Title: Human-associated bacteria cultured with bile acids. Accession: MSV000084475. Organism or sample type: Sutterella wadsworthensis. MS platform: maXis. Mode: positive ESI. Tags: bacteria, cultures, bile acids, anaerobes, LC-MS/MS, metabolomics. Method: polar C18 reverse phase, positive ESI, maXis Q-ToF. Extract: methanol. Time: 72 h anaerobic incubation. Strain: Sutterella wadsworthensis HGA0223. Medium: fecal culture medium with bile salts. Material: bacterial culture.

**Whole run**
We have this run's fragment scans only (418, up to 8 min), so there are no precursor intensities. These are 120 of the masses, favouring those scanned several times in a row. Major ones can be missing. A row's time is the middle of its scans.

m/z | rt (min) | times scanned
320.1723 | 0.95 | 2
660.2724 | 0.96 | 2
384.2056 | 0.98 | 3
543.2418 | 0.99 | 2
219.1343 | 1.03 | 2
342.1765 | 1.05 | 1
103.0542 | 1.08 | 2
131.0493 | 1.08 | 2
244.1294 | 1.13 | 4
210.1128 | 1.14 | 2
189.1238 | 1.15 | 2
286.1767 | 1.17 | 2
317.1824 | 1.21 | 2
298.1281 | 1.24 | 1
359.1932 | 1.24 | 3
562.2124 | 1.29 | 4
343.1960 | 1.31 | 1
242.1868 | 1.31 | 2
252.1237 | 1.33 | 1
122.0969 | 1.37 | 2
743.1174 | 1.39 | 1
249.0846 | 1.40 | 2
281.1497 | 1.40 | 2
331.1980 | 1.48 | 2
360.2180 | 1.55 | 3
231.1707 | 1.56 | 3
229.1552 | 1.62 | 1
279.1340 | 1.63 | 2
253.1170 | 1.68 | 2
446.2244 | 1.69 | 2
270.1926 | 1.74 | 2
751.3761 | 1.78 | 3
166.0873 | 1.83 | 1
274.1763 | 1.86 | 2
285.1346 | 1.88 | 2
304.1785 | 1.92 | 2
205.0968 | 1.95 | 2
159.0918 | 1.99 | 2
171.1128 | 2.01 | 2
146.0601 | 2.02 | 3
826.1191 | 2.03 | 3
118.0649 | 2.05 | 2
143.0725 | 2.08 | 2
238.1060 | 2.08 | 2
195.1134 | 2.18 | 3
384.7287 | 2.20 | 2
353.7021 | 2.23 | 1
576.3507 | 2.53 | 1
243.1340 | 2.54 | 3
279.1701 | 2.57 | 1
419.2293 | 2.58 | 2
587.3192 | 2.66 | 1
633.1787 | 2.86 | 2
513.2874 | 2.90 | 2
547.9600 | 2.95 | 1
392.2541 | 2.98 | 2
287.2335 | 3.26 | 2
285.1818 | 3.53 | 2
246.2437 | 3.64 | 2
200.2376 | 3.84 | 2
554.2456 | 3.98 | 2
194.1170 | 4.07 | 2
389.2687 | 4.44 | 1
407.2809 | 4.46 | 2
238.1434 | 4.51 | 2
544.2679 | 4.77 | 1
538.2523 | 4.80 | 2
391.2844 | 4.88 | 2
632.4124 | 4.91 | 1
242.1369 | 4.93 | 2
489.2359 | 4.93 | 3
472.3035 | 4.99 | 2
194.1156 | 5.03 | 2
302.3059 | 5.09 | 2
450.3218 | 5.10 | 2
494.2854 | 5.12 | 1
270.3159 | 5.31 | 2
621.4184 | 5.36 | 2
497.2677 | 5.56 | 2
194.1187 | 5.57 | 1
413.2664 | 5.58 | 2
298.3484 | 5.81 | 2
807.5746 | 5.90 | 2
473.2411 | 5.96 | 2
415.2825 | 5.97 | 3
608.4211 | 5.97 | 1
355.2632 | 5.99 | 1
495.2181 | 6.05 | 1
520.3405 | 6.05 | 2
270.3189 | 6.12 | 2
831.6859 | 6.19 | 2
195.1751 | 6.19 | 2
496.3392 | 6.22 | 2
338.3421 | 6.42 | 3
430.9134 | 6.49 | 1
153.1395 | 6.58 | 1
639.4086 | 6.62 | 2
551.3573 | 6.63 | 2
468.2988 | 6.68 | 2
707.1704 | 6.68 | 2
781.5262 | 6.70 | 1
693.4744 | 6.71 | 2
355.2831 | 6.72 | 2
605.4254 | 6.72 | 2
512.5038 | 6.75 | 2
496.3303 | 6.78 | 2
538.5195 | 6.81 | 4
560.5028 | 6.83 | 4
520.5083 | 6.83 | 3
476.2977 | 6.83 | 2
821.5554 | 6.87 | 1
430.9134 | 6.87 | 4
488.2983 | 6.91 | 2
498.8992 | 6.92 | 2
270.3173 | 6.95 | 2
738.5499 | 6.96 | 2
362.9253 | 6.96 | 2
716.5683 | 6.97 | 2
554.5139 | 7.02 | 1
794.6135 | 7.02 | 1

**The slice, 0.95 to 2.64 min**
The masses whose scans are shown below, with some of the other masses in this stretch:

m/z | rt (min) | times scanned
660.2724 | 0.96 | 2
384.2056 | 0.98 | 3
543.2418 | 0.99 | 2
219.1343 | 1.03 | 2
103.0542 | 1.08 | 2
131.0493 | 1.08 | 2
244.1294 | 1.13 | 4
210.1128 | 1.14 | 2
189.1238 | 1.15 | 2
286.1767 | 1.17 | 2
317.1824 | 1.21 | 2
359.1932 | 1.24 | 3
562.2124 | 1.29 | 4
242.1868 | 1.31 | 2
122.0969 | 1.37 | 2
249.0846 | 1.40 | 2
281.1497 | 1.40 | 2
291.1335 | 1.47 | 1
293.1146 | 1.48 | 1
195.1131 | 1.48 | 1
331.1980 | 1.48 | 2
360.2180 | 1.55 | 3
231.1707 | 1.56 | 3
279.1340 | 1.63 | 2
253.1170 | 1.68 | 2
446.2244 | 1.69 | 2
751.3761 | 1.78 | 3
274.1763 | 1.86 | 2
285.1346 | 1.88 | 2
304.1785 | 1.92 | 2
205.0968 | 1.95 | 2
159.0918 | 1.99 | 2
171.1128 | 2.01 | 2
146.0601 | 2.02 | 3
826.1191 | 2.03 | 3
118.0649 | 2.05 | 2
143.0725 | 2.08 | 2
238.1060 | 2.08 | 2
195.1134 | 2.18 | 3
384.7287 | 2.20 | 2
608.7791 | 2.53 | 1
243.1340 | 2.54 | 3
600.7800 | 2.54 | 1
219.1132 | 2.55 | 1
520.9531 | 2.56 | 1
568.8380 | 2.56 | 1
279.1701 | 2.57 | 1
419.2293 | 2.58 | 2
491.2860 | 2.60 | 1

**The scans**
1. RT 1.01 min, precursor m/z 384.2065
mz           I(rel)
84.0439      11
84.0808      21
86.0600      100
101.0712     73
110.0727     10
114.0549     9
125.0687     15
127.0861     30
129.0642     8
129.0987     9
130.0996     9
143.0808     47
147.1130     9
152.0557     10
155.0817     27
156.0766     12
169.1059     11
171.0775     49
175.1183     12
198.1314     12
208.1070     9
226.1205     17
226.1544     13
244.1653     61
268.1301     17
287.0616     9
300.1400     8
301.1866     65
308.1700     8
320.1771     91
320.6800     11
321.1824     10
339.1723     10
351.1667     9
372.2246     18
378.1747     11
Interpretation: Small ions: 143.0808 C6H11N2O2+, 114.0549 C5H8NO2+, 101.0712 C4H9N2O+, 86.0600 C4H8NO+, 84.0808 C5H10N+, 84.0439 C4H6NO+. Formula: undetermined. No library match.

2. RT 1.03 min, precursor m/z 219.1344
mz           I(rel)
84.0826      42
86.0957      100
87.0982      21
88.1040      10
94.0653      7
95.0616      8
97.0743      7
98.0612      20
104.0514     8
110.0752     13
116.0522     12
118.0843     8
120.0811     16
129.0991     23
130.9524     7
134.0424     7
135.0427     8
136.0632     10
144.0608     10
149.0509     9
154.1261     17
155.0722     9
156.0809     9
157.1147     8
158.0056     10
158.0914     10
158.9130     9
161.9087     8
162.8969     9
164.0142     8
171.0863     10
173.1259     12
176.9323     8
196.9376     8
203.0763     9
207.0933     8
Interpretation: Tentative composition C9H19N2O4+.

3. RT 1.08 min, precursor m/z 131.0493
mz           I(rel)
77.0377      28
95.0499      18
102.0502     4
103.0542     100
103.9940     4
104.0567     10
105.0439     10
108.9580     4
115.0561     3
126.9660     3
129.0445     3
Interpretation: Ion formula C9H7O+; adduct and structure open. A better scan would help confirm this.
Assigned peaks:
- m/z 77.0377 C6H5+ (loss of C3H2O)
- m/z 103.0542 C8H7+ (loss of CO)

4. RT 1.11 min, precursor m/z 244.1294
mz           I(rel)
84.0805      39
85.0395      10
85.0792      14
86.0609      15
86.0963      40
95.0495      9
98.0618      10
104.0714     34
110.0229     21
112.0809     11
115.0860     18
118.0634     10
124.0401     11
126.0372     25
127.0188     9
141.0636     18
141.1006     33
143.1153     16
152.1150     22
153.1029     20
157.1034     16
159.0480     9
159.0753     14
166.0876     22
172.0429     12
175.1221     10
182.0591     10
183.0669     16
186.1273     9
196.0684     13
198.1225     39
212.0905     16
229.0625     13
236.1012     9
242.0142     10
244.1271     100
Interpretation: Mass differences fit C5H7NO3 to 115.0860. Ranked ion formulas (unconfirmed): C10H18N3O4+ 0.74. If right, neutral C10H17N3O4, [M+H]+. If C10H18N3O4+: assigned product ions: 198.1225 C9H16N3O2+, 153.1029 C8H13N2O+, 124.0401 C6H6NO2+, 115.0860 C5H11N2O+, 110.0229 C5H4NO2+, 104.0714 C4H10NO2+, 95.0495 C6H7O+, 86.0963 C5H12N+, 86.0609 C4H8NO+, 85.0395 C3H5N2O+, 84.0805 C5H10N+. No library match.

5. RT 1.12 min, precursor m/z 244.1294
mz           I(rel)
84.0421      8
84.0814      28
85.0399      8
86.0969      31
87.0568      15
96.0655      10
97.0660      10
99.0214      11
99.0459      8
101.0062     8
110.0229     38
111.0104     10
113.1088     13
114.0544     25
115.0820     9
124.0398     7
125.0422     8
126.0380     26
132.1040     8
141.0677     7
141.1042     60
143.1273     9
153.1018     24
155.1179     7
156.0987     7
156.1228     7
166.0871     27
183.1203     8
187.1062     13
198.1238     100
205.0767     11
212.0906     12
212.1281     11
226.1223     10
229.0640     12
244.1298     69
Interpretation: Tentative composition C10H18N3O4+. Likely class: Carboxylic acids and derivatives.
Chance of each structure for C10H17N3O4 [M+H]+:
- O=CNCC(=O)NC(CO)CC1CCNC1=O: 15%
- NCC(=O)NCC(=O)NCC1(C(=O)O)CCC1: 4%
- not listed: 81%
Assigned peaks:
- m/z 84.0814 C5H10N+
- m/z 85.0399 C3H5N2O+
- m/z 86.0969 C5H12N+
- m/z 110.0229 C5H4NO2+
- m/z 114.0544 C5H8NO2+
- m/z 124.0398 C6H6NO2+
- m/z 153.1018 C8H13N2O+ (loss of C2H5NO3)
- m/z 155.1179 C8H15N2O+ (loss of C2H3NO3)
- m/z 166.0871 C9H12NO2+ (loss of CH6N2O2)
- m/z 198.1238 C9H16N3O2+ (loss of CH2O2)
- m/z 244.1298 precursor

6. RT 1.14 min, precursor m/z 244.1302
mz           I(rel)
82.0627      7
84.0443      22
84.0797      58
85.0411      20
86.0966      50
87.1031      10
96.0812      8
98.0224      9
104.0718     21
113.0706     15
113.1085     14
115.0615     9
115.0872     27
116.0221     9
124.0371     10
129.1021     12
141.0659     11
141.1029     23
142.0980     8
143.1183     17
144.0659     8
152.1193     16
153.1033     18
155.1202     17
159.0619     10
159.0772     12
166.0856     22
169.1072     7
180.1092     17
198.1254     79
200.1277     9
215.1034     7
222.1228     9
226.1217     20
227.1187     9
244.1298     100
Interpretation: Ion formula C10H18N3O4+; adduct and structure open. A better scan would help confirm this.

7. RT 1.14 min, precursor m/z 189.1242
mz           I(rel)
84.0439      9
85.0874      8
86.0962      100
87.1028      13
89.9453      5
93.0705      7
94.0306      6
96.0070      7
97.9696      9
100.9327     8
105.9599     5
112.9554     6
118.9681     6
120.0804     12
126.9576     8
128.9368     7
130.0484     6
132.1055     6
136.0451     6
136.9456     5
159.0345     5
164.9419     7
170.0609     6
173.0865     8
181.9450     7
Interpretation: Ion C8H17N2O3+, likely [M+H]+ of C8H16N2O3; structure open. Likely class: Carboxylic acids and derivatives.
Chance of each structure for C8H16N2O3 [M+H]+:
- Gly-Leu, CC(C)CC(NC(=O)CN)C(=O)O: 11%
- not listed: 89%
Assigned peaks:
- m/z 84.0439 C4H6NO+
- m/z 86.0962 C5H12N+
- m/z 93.0705 C7H9+
- m/z 96.0070 C4H2NO2+

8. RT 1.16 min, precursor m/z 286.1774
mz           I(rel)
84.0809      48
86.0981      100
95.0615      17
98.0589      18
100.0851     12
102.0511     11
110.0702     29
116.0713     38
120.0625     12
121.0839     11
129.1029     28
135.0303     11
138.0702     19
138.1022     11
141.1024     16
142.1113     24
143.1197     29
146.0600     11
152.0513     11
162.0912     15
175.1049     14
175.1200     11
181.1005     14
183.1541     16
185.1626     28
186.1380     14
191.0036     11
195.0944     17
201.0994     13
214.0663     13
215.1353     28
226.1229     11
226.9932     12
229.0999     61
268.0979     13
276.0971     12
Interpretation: Tentative composition C13H24N3O4+. A better scan would help confirm this. Some main peaks are unassigned, so the spectrum may be mixed.

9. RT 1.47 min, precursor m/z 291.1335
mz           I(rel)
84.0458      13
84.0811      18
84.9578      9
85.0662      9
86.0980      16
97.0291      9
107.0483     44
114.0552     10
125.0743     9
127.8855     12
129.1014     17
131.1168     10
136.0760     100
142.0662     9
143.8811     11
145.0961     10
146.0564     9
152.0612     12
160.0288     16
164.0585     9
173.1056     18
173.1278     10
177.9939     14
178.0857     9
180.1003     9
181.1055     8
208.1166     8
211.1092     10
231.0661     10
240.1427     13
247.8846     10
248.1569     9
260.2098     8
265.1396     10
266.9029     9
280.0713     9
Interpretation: Tentative composition C15H19N2O4+.
Assigned peaks:
- m/z 84.0811 C5H10N+
- m/z 97.0291 C5H5O2+
- m/z 107.0483 C7H7O+
- m/z 114.0552 C5H8NO2+
- m/z 129.1014 C6H13N2O+
- m/z 136.0760 C8H10NO+
- m/z 152.0612 C12H8+•
- m/z 178.0857 C10H12NO2+
- m/z 231.0661 C13H11O4+ (loss of C2H8N2)

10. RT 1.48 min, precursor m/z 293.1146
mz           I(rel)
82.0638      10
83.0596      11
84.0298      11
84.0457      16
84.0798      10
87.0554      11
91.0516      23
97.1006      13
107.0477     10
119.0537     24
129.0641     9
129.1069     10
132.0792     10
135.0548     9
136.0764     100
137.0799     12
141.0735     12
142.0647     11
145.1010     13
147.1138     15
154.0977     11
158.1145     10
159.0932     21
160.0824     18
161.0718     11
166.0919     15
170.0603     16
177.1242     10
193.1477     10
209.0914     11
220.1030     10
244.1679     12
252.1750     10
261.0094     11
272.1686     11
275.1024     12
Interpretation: Tentative composition C14H17N2O5+. A better scan would help confirm this.

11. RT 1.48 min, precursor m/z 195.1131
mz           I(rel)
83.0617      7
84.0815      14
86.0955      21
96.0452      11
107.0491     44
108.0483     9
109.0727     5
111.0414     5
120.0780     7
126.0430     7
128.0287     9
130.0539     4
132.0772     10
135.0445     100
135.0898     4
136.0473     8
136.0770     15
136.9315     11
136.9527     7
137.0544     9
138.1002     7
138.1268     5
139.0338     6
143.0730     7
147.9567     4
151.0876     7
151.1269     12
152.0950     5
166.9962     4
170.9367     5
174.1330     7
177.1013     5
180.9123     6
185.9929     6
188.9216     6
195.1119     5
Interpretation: Ion C10H15N2O2+, likely [M+H]+ of C10H14N2O2; structure open.
Assigned peaks:
- m/z 84.0815 C5H10N+
- m/z 86.0955 C5H12N+
- m/z 96.0452 C5H6NO+ (loss of C5H9NO)
- m/z 107.0491 C7H7O+ (loss of C3H8N2O)
- m/z 135.0445 C8H7O2+ (loss of C2H8N2)
- m/z 151.0876 C8H11N2O+ (loss of C2H4O)
- m/z 177.1013 C10H13N2O+ (loss of H2O)
- m/z 195.1119 precursor

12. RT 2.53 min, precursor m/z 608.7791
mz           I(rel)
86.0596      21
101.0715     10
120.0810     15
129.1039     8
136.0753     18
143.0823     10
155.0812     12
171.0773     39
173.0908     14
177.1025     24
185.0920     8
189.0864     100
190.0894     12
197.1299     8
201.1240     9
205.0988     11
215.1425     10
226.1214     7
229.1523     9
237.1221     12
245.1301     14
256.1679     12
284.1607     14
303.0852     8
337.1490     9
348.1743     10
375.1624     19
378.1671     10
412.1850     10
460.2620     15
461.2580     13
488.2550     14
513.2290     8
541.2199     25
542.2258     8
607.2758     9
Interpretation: Small ions: 120.0810 C8H10N+, 101.0715 C4H9N2O+, 86.0596 C4H8NO+. Formula: undetermined. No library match.

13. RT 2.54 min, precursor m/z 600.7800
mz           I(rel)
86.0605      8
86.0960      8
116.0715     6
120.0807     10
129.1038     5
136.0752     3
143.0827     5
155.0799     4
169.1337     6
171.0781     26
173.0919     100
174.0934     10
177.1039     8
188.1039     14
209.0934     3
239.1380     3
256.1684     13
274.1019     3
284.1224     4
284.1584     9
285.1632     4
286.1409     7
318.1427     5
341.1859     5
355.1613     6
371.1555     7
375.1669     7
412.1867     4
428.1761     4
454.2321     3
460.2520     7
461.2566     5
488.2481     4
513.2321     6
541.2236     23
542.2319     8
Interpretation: Small ions: 173.0919 C7H13N2O3+, 169.1337 C9H17N2O+, 120.0807 C8H10N+, 116.0715 C5H10NO2+, 86.0960 C5H12N+, 86.0605 C4H8NO+. Formula: undetermined. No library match.

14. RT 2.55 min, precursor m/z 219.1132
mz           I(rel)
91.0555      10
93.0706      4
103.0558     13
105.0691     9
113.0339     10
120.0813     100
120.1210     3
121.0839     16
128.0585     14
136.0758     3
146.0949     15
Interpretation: Ion C12H15N2O2+, likely [M+H]+ of C12H14N2O2; structure open. Likely class: Carboxylic acids and derivatives. A better scan would help confirm this.
Chance of each structure for C12H14N2O2 [M+H]+:
- Cyclo(L-Phe-Ala), CC1NC(=O)C(Cc2ccccc2)NC1=O: 47%
- not listed: 53%
Assigned peaks:
- m/z 105.0691 C8H9+
- m/z 113.0339 C4H5N2O2+
- m/z 120.0813 C8H10N+ (loss of C4H5NO2)

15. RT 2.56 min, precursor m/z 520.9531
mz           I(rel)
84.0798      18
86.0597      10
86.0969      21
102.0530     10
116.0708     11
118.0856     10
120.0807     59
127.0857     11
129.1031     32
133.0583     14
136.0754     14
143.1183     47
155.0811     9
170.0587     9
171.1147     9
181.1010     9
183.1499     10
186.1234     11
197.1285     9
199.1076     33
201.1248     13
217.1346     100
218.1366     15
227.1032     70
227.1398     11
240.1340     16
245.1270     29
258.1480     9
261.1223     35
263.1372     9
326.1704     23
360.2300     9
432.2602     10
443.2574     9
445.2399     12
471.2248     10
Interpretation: Small ions: 143.1183 C7H15N2O+, 129.1031 C6H13N2O+, 120.0807 C8H10N+, 118.0856 C5H12NO2+, 116.0708 C5H10NO2+, 86.0969 C5H12N+, 86.0597 C4H8NO+. Formula: undetermined. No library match.

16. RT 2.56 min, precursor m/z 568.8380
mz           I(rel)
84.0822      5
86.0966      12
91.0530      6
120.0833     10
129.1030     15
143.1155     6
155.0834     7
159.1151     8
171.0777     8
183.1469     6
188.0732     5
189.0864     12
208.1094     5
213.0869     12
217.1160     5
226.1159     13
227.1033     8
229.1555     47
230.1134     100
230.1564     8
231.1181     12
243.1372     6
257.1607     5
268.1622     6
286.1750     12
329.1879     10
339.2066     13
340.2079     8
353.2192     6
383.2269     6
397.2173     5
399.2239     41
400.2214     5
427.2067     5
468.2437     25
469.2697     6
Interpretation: Small ions: 129.1030 C6H13N2O+, 86.0966 C5H12N+. Formula: undetermined. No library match.

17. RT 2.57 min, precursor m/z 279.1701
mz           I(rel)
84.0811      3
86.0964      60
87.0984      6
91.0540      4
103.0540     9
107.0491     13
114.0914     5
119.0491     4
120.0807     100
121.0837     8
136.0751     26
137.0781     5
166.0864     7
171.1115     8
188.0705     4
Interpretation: [M+H]+ of C15H22N2O3; probably H-Ile-Phe, CCC(C)C(N)C(=O)NC(Cc1ccccc1)C(=O)O or a near isomer. Likely class: Carboxylic acids and derivatives.
Assigned peaks:
- m/z 86.0964 C5H12N+
- m/z 103.0540 C8H7+
- m/z 107.0491 C7H7O+
- m/z 114.0914 C6H12NO+
- m/z 120.0807 C8H10N+
- m/z 136.0751 C8H10NO+
- m/z 166.0864 C9H12NO2+

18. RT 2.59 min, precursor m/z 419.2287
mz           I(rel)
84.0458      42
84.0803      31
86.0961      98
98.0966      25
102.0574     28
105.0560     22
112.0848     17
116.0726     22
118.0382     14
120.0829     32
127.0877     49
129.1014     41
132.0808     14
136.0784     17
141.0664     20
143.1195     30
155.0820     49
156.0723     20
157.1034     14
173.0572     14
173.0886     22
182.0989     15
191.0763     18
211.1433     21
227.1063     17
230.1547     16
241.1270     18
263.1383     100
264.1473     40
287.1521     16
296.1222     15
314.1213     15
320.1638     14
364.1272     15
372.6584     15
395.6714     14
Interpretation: Tentative composition C21H31N4O5+.
Chance of each structure for C21H30N4O5 [M+H]+:
- CCC(C)C(NC(N)=O)C(=O)NC(Cc1ccccc1)C(=O)N1CCCC1C(=O)O (in silico): 12%
- not listed: 88%
Assigned peaks:
- m/z 84.0803 C5H10N+
- m/z 86.0961 C5H12N+
- m/z 98.0966 C6H12N+
- m/z 129.1014 C6H13N2O+
- m/z 132.0808 C9H10N+
- m/z 141.0664 C6H9N2O2+
- m/z 155.0820 C7H11N2O2+
- m/z 191.0763 C5H11N4O4+
- m/z 211.1433 C11H19N2O2+
- m/z 227.1063 C15H15O2+
- m/z 230.1547 C15H20NO+
- m/z 263.1383 C14H19N2O3+
- m/z 264.1473 C14H20N2O3+•
- m/z 287.1521 C17H21NO3+•
- m/z 320.1638 C19H20N4O+•

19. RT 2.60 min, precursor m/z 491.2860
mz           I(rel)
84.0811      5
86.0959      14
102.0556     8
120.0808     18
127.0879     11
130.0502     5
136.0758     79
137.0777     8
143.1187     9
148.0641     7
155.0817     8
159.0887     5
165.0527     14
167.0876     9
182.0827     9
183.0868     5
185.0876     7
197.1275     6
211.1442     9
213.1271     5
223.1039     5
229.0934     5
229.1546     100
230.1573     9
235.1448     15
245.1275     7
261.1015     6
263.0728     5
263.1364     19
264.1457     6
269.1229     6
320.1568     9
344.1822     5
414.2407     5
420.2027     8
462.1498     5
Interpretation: Tentative composition C25H39N4O6+.
Chance of each structure for C25H38N4O6 [M+H]+:
- tyrosyl-l-valyl-l-prolyl-l-leucine, CC(C)CC(NC(=O)C1CCCN1C(=O)C(NC(=O)C(N)Cc1ccc(O)cc1)C(C)C)C(=O)O: 34%
- not listed: 66%
Assigned peaks:
- m/z 84.0811 C5H10N+
- m/z 86.0959 C5H12N+
- m/z 102.0556 C4H8NO2+
- m/z 120.0808 C8H10N+
- m/z 130.0502 C5H8NO3+
- m/z 136.0758 C8H10NO+
- m/z 143.1187 C7H15N2O+
- m/z 155.0817 C7H11N2O2+
- m/z 165.0527 C7H7N3O2+•
- m/z 197.1275 C10H17N2O2+
- m/z 211.1442 C11H19N2O2+
- m/z 213.1271 C15H17O+
- m/z 223.1039 C6H15N4O5+
- m/z 229.0934 C8H13N4O4+
- m/z 229.1546 C11H21N2O3+
- m/z 235.1448 C13H19N2O2+
- m/z 245.1275 C14H17N2O2+
- m/z 261.1015 C17H13N2O+
- m/z 264.1457 C11H22NO6+
- m/z 269.1229 C11H17N4O4+
- m/z 344.1822 C15H26N3O6+

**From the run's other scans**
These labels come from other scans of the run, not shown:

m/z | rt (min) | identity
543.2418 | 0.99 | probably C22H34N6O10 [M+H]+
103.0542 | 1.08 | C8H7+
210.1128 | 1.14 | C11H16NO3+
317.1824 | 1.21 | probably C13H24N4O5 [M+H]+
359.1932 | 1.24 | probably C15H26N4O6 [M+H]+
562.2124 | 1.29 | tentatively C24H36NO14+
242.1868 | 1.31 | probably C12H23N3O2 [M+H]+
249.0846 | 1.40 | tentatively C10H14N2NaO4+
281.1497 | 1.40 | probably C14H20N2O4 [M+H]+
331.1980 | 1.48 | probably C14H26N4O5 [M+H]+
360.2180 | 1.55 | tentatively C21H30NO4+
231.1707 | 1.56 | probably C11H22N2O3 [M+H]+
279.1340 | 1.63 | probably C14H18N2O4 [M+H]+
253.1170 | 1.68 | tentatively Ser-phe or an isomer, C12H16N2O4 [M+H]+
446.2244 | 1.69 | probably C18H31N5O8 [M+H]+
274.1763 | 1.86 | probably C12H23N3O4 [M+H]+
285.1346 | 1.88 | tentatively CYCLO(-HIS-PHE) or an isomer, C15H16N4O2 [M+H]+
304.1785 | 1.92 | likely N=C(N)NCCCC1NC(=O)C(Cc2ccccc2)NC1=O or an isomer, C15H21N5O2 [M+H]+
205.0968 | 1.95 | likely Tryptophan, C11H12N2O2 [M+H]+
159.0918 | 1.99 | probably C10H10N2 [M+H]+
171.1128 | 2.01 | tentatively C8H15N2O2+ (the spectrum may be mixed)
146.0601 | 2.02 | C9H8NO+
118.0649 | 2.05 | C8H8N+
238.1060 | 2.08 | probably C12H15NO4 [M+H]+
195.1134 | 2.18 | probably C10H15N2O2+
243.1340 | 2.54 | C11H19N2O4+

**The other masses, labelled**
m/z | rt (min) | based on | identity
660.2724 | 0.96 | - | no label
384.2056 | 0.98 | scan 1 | no label
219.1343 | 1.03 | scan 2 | tentatively C9H19N2O4+
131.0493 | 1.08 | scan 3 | probably C9H7O+
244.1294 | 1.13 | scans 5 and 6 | tentatively C10H18N3O4+
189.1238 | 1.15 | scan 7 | probably C8H16N2O3 [M+H]+
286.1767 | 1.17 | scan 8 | tentatively C13H24N3O4+ (the spectrum may be mixed)
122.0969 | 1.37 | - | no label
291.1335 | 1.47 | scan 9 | tentatively C15H19N2O4+
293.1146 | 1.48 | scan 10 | tentatively C14H17N2O5+
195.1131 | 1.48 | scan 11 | probably C10H14N2O2 [M+H]+
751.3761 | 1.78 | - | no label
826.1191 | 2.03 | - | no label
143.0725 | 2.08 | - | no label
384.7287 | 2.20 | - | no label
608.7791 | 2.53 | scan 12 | no label
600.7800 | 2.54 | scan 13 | no label
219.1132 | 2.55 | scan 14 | probably C12H14N2O2 [M+H]+
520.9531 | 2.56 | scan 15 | no label
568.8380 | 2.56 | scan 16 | no label
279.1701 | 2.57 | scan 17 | likely H-Ile-Phe or an isomer, C15H22N2O3 [M+H]+
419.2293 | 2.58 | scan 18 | tentatively C21H31N4O5+
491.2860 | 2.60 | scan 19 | tentatively C25H39N4O6+